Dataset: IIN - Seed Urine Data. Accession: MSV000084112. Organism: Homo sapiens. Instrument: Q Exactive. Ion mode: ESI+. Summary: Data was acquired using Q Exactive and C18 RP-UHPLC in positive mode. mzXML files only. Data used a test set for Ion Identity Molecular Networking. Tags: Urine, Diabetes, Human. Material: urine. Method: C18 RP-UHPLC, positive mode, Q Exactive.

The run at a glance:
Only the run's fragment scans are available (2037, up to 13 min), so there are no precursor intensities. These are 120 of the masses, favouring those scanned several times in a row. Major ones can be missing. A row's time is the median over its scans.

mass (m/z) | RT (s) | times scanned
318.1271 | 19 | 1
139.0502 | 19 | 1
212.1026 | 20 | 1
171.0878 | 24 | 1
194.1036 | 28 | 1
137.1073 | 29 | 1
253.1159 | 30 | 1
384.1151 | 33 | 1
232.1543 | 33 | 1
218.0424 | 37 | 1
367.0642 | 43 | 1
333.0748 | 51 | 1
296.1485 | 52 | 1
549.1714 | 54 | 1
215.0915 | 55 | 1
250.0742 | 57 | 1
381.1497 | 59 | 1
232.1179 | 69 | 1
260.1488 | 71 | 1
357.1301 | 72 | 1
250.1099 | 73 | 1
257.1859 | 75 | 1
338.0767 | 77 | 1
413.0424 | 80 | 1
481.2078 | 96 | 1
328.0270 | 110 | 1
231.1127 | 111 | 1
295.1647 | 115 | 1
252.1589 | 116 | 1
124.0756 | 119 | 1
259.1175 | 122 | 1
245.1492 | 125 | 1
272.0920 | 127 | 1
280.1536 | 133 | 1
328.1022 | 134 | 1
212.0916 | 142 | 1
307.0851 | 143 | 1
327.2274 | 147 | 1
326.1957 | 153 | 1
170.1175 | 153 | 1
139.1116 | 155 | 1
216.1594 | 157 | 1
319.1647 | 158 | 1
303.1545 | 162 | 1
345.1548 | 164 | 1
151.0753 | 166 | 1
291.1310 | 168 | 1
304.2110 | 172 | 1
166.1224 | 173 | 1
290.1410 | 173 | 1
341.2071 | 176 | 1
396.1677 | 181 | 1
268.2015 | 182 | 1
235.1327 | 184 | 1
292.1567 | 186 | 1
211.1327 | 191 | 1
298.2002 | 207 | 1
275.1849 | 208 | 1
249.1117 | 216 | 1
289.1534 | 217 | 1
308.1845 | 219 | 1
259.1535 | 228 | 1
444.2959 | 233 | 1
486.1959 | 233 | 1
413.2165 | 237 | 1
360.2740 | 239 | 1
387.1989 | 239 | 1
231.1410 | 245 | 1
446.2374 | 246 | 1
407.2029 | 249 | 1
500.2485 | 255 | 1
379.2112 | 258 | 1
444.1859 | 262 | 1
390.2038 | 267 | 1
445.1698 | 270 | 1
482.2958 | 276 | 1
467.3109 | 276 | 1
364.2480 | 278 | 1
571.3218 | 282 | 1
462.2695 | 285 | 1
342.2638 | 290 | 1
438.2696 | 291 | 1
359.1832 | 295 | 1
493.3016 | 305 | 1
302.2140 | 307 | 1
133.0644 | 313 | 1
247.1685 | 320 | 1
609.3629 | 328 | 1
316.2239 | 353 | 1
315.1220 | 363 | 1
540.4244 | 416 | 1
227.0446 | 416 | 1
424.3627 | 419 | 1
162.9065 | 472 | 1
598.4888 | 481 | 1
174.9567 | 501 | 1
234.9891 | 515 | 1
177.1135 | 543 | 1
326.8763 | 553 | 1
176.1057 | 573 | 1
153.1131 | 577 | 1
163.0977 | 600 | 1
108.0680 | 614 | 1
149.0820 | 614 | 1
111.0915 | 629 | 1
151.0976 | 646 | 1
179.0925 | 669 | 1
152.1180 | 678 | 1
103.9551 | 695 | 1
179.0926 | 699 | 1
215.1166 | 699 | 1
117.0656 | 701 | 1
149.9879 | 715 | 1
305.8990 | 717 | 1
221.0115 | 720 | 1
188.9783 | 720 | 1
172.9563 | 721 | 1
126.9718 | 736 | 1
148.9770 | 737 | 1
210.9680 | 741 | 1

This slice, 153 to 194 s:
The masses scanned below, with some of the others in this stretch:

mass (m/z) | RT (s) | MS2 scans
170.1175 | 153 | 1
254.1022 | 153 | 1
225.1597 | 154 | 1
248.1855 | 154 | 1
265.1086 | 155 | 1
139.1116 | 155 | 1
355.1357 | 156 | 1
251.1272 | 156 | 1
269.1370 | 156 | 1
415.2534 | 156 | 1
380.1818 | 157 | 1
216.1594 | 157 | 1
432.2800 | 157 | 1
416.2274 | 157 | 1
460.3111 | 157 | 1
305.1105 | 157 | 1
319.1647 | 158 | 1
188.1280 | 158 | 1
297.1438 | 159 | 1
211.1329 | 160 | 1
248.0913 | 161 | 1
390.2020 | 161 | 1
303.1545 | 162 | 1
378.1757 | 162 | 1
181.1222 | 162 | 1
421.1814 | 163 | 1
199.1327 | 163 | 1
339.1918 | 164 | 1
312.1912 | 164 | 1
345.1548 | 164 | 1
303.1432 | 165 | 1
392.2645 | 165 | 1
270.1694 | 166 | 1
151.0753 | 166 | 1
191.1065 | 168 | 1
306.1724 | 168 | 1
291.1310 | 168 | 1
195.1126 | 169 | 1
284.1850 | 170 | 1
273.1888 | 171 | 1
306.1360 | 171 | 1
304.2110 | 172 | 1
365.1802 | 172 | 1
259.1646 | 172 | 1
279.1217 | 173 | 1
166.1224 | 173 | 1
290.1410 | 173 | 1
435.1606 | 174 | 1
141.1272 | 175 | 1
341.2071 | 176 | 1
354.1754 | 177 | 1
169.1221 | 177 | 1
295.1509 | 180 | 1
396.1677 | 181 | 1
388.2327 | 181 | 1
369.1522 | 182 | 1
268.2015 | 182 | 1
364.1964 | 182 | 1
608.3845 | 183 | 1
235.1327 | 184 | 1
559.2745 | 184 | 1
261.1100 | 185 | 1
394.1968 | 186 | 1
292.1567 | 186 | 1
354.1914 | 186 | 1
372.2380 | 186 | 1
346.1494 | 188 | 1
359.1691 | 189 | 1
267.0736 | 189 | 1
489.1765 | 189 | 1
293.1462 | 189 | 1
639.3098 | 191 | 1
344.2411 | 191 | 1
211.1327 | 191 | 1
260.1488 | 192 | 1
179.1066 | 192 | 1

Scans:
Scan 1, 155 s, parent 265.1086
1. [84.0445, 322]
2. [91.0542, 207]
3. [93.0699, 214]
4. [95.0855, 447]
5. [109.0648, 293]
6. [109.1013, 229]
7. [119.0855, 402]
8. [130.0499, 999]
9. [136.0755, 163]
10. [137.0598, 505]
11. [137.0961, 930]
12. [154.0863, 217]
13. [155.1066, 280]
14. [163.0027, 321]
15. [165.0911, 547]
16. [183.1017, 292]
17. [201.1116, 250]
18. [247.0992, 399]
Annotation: Neutral losses: H2O to 247.0992. By mass alone: 137.0961 C9H13O+, 119.0855 C9H11+, 109.0648 C7H9O+, 95.0855 C7H11+, 84.0445 C4H6NO+. Commonly read as 84.0445 (glutamate or glutamine fragment), though other structures fit.

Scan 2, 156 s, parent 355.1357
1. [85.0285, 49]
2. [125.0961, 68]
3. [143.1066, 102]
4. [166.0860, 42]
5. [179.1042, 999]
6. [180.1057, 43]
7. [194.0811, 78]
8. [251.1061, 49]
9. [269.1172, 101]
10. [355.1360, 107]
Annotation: Best ion formula, uncertain: C15H24NaO8+. This ion alone may not settle the call.

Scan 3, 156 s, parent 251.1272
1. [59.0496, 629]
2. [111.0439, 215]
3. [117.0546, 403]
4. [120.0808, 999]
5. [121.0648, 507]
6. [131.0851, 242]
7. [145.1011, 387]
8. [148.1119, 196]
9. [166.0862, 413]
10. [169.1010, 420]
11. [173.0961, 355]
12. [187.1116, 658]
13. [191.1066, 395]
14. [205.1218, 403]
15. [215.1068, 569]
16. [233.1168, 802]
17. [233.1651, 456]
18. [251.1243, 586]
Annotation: Neutral losses: H2O to 233.1168, 2 H2O to 215.1068, CH2O2 to 205.1218, CH2O2 + H2O to 187.1116. By mass alone: 145.1011 C11H13+, 121.0648 C8H9O+, 120.0808 C8H10N+, 117.0546 C5H9O3+, 59.0496 C3H7O+. Commonly read as 120.0808 (phenylalanine immonium), though other structures fit.

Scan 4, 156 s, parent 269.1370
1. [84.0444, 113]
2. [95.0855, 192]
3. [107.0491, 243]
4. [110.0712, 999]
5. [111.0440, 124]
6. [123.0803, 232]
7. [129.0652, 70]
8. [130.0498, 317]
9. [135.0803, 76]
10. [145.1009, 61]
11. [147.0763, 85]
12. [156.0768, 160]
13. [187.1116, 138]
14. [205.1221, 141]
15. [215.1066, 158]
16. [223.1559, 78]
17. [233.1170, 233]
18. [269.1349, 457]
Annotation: Best ion formula, uncertain: C14H21O5+. This ion alone may not settle the call.

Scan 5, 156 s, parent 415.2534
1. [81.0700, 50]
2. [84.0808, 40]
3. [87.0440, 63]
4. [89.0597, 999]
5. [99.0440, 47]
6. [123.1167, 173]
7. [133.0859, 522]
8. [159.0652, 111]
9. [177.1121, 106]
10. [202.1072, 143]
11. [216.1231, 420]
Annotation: Fragments: 159.0652 C7H11O4+, 133.0859 C6H13O3+, 123.1167 C9H15+, 89.0597 C4H9O2+. Likely Nonaethylene glycol, OCCOCCOCCOCCOCCOCCOCCOCCOCCO (C18H38O10, [M+H]+). Class: Organooxygen compounds.
Candidates for C18H38O10 [M+H]+, with the chance of each:
  Nonaethylene glycol, OCCOCCOCCOCCOCCOCCOCCOCCOCCO, p=86%
  other, p=14%

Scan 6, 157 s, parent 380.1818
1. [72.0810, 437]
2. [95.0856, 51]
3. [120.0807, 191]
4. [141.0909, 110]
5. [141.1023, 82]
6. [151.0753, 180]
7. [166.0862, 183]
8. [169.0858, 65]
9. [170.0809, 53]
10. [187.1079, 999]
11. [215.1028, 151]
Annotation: Assigned ions: 187.1079 C8H15N2O3+, 166.0862 C9H12NO2+, 120.0807 C8H10N+, 72.0810 C4H10N+. [M+H]+ of C18H25N3O6; a weak lead is Asp-Val-Phe, CC(C)C(NC(=O)C(N)CC(=O)O)C(=O)NC(Cc1ccccc1)C(=O)O or something close to it.
Candidates for C18H25N3O6 [M+H]+, with the chance of each:
  Asp-Val-Phe, CC(C)C(NC(=O)C(N)CC(=O)O)C(=O)NC(Cc1ccccc1)C(=O)O, p=29%
  other, p=71%

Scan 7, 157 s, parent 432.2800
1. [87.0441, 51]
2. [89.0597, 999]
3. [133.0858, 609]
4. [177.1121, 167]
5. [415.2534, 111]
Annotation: Elutes with scan 5, and the two masses fit one molecule, C18H38O10, as [M+H]+ there and [M+NH4]+ here. Fragment formulas: 415.2534 C18H39O10+, 177.1121 C8H17O4+, 133.0858 C6H13O3+, 89.0597 C4H9O2+. Likely Nonaethylene glycol, OCCOCCOCCOCCOCCOCCOCCOCCOCCO (C18H38O10, [M+NH4]+). Class: Organooxygen compounds.
Candidates for C18H38O10 [M+NH4]+, with the chance of each:
  Nonaethylene glycol, OCCOCCOCCOCCOCCOCCOCCOCCOCCO, p=88%
  other, p=12%

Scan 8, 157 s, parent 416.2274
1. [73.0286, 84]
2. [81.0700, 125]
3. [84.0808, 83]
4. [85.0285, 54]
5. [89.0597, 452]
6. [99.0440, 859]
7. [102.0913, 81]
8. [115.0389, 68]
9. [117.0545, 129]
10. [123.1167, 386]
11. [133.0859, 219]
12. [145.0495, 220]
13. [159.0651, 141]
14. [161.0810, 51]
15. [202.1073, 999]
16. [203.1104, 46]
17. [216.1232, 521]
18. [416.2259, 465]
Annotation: Assigned product ions: 216.1232 C10H18NO4+, 202.1073 C9H16NO4+, 99.0440 C5H7O2+. Best ion formula, uncertain: C20H34NO8+.

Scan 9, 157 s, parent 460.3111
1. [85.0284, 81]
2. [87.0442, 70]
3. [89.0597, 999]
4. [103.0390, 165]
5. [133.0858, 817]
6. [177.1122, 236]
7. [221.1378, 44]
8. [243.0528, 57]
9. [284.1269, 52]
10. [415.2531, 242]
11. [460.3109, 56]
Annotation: Peaks explained: 415.2531 C18H39O10+, 177.1122 C8H17O4+, 133.0858 C6H13O3+, 89.0597 C4H9O2+. Tentatively PEG-10EO, CCOCCOCCOCCOCCOCCOCCOCCOCCOCCO (C20H42O10, [M+NH4]+). Class: Organooxygen compounds.
Candidates for C20H42O10 [M+NH4]+, with the chance of each:
  PEG-10EO, CCOCCOCCOCCOCCOCCOCCOCCOCCOCCO, p=53%
  other, p=47%

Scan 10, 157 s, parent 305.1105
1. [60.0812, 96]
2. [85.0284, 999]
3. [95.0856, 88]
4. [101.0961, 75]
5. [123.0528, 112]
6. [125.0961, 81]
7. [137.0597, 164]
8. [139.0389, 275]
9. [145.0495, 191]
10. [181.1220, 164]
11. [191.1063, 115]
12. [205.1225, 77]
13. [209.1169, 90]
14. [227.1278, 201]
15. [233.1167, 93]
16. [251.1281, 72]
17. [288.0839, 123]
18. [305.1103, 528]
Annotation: Ion C13H18N2NaO5+, likely [M+Na]+ of C13H18N2O5; structure open. This scan alone may not settle the call.

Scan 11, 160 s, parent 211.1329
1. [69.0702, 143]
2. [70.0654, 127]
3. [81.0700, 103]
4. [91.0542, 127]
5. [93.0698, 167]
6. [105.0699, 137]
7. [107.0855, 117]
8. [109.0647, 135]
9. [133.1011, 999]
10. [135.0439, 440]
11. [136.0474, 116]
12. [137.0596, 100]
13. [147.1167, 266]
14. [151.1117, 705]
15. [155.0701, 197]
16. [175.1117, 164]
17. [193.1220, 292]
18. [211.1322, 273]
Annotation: Jasmonic acid, C12H18O3, [M+H]+, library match (level 2). SMILES CCC=CCC1C(=O)CCC1CC(=O)O. Belongs to Fatty Acyls.

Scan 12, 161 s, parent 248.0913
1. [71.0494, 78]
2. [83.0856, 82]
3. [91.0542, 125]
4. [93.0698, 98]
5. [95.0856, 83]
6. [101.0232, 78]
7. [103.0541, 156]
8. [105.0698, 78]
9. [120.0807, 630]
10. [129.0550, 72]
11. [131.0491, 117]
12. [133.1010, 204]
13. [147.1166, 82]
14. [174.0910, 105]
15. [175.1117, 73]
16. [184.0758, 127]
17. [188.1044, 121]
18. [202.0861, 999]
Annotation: Peaks explained: 202.0861 C12H12NO2+, 184.0758 C12H10NO+, 133.1010 C10H13+, 120.0807 C8H10N+, 103.0541 C8H7+, 91.0542 C7H7+. Ion formula C13H14NO4+; adduct and structure open.
Candidates, with the chance of each:
  N-succinyl-phenylalanine, O=C(O)CCC(=O)NC(Cc1ccccc1)C(=O)O as [M+H-H2O]+, p=9%
  O=CC=CC(=O)NC(Cc1ccccc1)C(=O)O as [M+H]+ (in silico), p=7%
  2-(2,5-dihydroxypyrrol-1-yl)-3-phenylpropanoic acid, O=C(O)C(Cc1ccccc1)n1c(O)ccc1O as [M+H]+, p=3%
  other, p=81%

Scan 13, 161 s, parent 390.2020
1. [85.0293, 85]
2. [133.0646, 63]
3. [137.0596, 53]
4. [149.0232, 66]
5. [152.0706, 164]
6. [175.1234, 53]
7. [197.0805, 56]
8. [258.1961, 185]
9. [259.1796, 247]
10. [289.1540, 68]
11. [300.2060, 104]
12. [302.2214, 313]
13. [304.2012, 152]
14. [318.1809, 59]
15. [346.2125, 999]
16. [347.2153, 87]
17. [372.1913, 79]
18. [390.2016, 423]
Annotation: Fragment formulas: 346.2125 C19H28N3O3+, 302.2214 C18H28N3O+. Ion C20H28N3O5+, likely [M+H]+ of C20H27N3O5; structure open.

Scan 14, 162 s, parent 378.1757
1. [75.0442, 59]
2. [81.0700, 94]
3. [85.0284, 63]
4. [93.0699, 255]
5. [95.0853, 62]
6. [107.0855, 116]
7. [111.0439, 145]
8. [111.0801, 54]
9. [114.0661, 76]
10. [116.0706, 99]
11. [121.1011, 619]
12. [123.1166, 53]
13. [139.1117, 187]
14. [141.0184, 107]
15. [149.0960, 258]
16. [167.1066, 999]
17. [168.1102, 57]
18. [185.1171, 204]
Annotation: Peaks explained: 185.1171 C10H17O3+, 167.1066 C10H15O2+, 149.0960 C10H13O+, 139.1117 C9H15O+, 121.1011 C9H13+, 93.0699 C7H9+. Ion formula C16H28NO9+; adduct and structure open.

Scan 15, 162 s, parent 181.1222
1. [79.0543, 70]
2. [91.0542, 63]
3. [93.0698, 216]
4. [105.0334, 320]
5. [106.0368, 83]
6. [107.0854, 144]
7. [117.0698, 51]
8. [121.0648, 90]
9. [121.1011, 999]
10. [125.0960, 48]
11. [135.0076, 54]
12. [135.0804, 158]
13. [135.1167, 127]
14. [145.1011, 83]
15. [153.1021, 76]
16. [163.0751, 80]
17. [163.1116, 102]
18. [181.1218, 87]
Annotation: Assigned ions: 121.1011 C9H13+, 93.0698 C7H9+. Ion formula C11H17O2+; adduct and structure open.

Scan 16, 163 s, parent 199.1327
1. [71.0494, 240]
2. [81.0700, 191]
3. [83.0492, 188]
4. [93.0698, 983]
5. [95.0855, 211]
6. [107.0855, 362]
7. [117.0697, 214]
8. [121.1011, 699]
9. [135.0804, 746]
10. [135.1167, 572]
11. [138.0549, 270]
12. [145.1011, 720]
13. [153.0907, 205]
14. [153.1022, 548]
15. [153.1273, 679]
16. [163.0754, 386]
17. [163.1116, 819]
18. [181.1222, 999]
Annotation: Fragment formulas: 181.1222 C11H17O2+, 163.1116 C11H15O+, 93.0698 C7H9+. Ion formula C11H19O3+; adduct and structure open.

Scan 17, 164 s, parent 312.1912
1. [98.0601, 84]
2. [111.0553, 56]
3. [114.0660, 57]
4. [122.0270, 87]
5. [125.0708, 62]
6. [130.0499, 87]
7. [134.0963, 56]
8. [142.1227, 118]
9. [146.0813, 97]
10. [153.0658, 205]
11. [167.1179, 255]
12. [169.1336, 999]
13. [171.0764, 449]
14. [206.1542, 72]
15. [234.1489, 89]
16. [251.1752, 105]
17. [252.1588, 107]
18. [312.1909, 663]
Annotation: Assigned ions: 171.0764 C7H11N2O3+, 169.1336 C9H17N2O+, 167.1179 C9H15N2O+, 153.0658 C7H9N2O2+. Formula C15H25N3O4 ([M+H]+), rings plus double bonds: 5. No structure assigned.

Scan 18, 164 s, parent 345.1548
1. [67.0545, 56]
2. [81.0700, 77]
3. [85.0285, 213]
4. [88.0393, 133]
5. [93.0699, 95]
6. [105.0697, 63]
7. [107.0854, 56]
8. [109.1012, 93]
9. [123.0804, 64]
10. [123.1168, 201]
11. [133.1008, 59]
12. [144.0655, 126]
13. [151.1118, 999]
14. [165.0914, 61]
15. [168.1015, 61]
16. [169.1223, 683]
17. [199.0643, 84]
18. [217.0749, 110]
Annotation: Peaks explained: 169.1223 C10H17O2+, 151.1118 C10H15O+, 123.1168 C9H15+, 109.1012 C8H13+, 93.0699 C7H9+, 85.0285 C4H5O2+. Ion C16H25O8+, likely [M+H]+ of C16H24O8; structure open.

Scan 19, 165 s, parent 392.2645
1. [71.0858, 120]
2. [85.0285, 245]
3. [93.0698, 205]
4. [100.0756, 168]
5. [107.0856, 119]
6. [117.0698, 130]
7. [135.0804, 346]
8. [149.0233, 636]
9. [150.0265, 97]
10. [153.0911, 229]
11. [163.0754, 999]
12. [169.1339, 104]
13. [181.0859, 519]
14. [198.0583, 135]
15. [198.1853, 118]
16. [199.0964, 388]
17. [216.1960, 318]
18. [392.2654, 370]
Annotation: By mass alone: 135.0804 C9H11O+, 117.0698 C9H9+, 100.0756 C5H10NO+, 93.0698 C7H9+, 85.0285 C4H5O2+.

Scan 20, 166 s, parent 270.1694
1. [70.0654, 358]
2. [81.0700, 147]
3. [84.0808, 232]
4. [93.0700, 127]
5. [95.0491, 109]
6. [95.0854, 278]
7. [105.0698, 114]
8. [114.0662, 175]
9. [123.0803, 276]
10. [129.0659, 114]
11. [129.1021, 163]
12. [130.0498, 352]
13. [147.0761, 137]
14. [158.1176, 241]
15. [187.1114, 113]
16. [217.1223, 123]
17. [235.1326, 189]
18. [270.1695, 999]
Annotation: Assigned product ions: 130.0498 C5H8NO3+, 123.0803 C8H11O+, 95.0854 C7H11+, 70.0654 C4H8N+. Best ion formula, uncertain: C14H24NO4+.

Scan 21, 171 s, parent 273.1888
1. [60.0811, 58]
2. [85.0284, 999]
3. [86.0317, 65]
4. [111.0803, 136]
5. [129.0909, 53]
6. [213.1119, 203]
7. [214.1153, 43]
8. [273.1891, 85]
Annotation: Best ion formula, uncertain: C14H26NO4+. What was isolated is the M+1 isotope of that ion.

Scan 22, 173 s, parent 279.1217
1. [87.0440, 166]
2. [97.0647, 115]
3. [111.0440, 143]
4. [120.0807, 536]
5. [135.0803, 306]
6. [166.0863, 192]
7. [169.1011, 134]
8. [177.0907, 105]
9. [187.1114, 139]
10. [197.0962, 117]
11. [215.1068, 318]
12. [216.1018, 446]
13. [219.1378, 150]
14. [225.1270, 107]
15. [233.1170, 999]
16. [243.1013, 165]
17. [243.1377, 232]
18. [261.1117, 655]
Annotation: Neutral losses: H2O to 261.1117, 2 H2O to 243.1013, CH2O2 to 233.1170, CH2O2 + H2O to 215.1068. By mass alone: 169.1011 C13H13+, 135.0803 C9H11O+, 120.0807 C8H10N+, 111.0440 C6H7O2+, 87.0440 C4H7O2+. Commonly read as 120.0807 (phenylalanine immonium), though other structures fit.

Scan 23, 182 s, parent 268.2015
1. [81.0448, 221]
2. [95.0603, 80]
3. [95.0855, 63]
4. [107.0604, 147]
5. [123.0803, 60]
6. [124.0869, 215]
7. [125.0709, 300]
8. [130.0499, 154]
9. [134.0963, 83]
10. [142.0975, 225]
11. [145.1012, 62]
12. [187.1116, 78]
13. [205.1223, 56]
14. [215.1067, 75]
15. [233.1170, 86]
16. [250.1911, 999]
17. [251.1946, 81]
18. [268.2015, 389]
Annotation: Tentative formulas, best first: C14H26N3O2+, score 0.90. Top candidate: [M+H]+ of C14H25N3O2. Under C14H26N3O2+: peaks explained: 250.1911 C14H24N3O+, 142.0975 C6H12N3O+, 125.0709 C6H9N2O+, 124.0869 C6H10N3+, 107.0604 C6H7N2+, 81.0448 C4H5N2+. Neutral losses: H2O to 250.1911.

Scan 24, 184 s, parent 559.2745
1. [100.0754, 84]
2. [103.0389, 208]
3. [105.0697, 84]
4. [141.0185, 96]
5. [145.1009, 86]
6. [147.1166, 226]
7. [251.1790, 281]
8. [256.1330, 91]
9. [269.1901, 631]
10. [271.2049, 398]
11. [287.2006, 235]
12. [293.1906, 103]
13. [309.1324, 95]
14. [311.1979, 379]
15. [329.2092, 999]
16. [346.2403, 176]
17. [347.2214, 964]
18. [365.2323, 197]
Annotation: Fragments: 347.2214 C21H31O4+, 271.2049 C19H27O+, 269.1901 C19H25O+. Ion C27H43O12+, likely [M+H]+ of C27H42O12; structure open.

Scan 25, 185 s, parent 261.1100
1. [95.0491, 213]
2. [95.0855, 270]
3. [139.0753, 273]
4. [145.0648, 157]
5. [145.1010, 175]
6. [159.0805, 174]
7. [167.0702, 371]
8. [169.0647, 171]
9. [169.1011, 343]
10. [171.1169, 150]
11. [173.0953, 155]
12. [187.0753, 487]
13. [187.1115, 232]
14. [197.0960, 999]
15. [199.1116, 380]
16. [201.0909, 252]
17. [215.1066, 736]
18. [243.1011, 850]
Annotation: Best ion formula, uncertain: C15H17O4+.

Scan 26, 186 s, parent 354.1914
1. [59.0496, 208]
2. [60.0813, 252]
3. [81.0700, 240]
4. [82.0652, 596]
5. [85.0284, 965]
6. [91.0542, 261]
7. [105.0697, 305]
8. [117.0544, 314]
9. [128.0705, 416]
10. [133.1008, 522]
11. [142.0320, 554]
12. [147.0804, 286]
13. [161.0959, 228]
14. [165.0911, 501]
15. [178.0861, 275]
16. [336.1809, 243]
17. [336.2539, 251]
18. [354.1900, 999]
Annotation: Fragments: 165.0911 C10H13O2+, 133.1008 C10H13+, 85.0284 C4H5O2+, 82.0652 C5H8N+. Best ion formula, uncertain: C18H28NO6+.

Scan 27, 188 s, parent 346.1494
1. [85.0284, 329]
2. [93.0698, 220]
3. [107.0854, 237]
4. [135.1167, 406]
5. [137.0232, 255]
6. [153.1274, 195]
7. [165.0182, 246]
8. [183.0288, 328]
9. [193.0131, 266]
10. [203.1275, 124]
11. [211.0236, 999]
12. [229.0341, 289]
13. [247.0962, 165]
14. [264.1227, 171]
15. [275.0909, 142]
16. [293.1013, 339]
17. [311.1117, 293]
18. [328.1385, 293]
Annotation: Peaks explained: 293.1013 C15H17O6+, 135.1167 C10H15+, 85.0284 C4H5O2+. Best ion formula, uncertain: C15H24NO8+.

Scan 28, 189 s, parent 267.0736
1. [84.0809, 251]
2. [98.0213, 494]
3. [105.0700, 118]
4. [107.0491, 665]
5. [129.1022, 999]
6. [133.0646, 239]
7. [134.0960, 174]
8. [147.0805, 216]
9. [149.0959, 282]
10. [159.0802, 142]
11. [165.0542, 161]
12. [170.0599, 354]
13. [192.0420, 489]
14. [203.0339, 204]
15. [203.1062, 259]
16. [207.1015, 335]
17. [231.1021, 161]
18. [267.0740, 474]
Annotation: Fragment formulas: 192.0420 C11H7NNaO+, 107.0491 C7H7O+, 98.0213 C2H5NNaO2+. Ion C13H12N2NaO3+, likely [M+Na]+ of C13H12N2O3; structure open.
Candidates for C13H12N2O3 [M+Na]+, with the chance of each:
  Indolyl-3-acryloylglycine, O=C(O)CNC(=O)C=Cc1c[nH]c2ccccc12, p=18%
  2-[3-(1H-indol-2-yl)prop-2-enoylamino]acetic acid, O=C(O)CNC(=O)C=Cc1cc2ccccc2[nH]1, p=18%
  other, p=64%

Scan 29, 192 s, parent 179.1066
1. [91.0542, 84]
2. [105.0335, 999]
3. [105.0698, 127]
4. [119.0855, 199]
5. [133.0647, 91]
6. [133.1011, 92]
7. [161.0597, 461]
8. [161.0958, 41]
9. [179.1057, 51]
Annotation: Ion C11H15O2+, likely [M+H]+ of C11H14O2; structure open.

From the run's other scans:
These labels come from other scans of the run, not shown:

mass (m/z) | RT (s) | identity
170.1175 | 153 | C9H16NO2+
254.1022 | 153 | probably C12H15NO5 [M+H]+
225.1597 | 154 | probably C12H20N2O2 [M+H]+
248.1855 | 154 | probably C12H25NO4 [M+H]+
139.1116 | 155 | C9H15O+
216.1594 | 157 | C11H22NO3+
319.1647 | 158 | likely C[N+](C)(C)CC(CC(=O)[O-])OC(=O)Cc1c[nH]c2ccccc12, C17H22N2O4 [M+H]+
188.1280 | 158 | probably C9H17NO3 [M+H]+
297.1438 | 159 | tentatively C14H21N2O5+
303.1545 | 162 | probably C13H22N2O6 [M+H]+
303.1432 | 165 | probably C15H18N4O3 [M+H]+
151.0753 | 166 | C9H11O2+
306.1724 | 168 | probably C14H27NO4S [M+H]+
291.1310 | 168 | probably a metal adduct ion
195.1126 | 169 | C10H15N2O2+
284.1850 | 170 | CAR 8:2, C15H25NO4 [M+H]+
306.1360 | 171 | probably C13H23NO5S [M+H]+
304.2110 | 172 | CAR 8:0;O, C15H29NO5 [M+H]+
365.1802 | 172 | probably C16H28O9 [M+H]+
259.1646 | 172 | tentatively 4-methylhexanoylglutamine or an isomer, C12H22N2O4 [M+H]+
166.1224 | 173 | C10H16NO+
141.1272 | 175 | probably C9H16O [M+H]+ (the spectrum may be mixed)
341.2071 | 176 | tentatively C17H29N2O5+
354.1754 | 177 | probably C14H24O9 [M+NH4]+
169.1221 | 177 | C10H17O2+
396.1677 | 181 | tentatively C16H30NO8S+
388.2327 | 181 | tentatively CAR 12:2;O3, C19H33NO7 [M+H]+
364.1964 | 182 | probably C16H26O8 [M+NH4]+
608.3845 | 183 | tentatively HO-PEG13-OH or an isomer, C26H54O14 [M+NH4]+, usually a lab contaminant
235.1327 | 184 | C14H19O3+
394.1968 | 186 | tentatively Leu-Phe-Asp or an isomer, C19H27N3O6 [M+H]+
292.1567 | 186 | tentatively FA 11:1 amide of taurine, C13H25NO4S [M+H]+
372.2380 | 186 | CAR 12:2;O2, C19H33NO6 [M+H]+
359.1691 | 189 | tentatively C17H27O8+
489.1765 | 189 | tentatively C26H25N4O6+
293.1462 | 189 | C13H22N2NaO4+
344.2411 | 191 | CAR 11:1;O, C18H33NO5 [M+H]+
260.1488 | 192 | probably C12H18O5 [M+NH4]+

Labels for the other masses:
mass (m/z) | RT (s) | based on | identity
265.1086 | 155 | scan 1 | not assigned
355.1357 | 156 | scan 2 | tentatively C15H24NaO8+
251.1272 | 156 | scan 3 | not assigned
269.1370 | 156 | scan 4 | tentatively C14H21O5+
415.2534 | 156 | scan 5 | likely Nonaethylene glycol, C18H38O10 [M+H]+, usually a lab contaminant
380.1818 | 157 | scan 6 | tentatively Asp-Val-Phe or an isomer, C18H25N3O6 [M+H]+
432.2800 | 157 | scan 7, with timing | probably [M+NH4]+ of the molecule that gives 415.2534 (likely Nonaethylene glycol), usually a lab contaminant
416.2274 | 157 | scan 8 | tentatively C20H34NO8+
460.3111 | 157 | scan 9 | tentatively PEG-10EO, C20H42O10 [M+NH4]+, usually a lab contaminant
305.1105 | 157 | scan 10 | probably C13H18N2O5 [M+Na]+
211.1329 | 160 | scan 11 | putatively Jasmonic acid, C12H18O3 [M+H]+
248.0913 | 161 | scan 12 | C13H14NO4+
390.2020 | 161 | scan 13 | probably C20H27N3O5 [M+H]+
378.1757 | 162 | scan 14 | C16H28NO9+
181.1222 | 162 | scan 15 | C11H17O2+
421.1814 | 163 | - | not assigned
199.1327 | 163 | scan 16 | C11H19O3+
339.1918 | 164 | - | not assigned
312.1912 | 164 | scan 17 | probably C15H25N3O4 [M+H]+
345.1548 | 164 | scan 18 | probably C16H24O8 [M+H]+
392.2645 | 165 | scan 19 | not assigned
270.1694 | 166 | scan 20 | tentatively C14H24NO4+
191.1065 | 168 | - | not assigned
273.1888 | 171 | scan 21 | perhaps an isotope peak of C14H26NO4+
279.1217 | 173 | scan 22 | not assigned
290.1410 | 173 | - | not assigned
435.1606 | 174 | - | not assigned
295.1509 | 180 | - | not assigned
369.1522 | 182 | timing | probably [M+Na]+ of the molecule that gives 364.1964 (C16H26O8)
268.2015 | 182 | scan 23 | not assigned
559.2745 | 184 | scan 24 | probably C27H42O12 [M+H]+
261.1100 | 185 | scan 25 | tentatively C15H17O4+
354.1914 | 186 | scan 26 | tentatively C18H28NO6+
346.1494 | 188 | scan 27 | tentatively C15H24NO8+
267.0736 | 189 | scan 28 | probably C13H12N2O3 [M+Na]+
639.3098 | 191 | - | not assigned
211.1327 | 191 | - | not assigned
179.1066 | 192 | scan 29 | probably C11H14O2 [M+H]+

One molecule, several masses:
- At 156 s, 2 masses probably come from one molecule, likely Nonaethylene glycol (C18H38O10), usually a lab contaminant: 415.2534 [M+H]+ and 432.2800 [M+NH4]+.
- At 182 s, 2 masses probably come from one molecule, C16H26O8: 364.1964 [M+NH4]+ and 369.1522 [M+Na]+.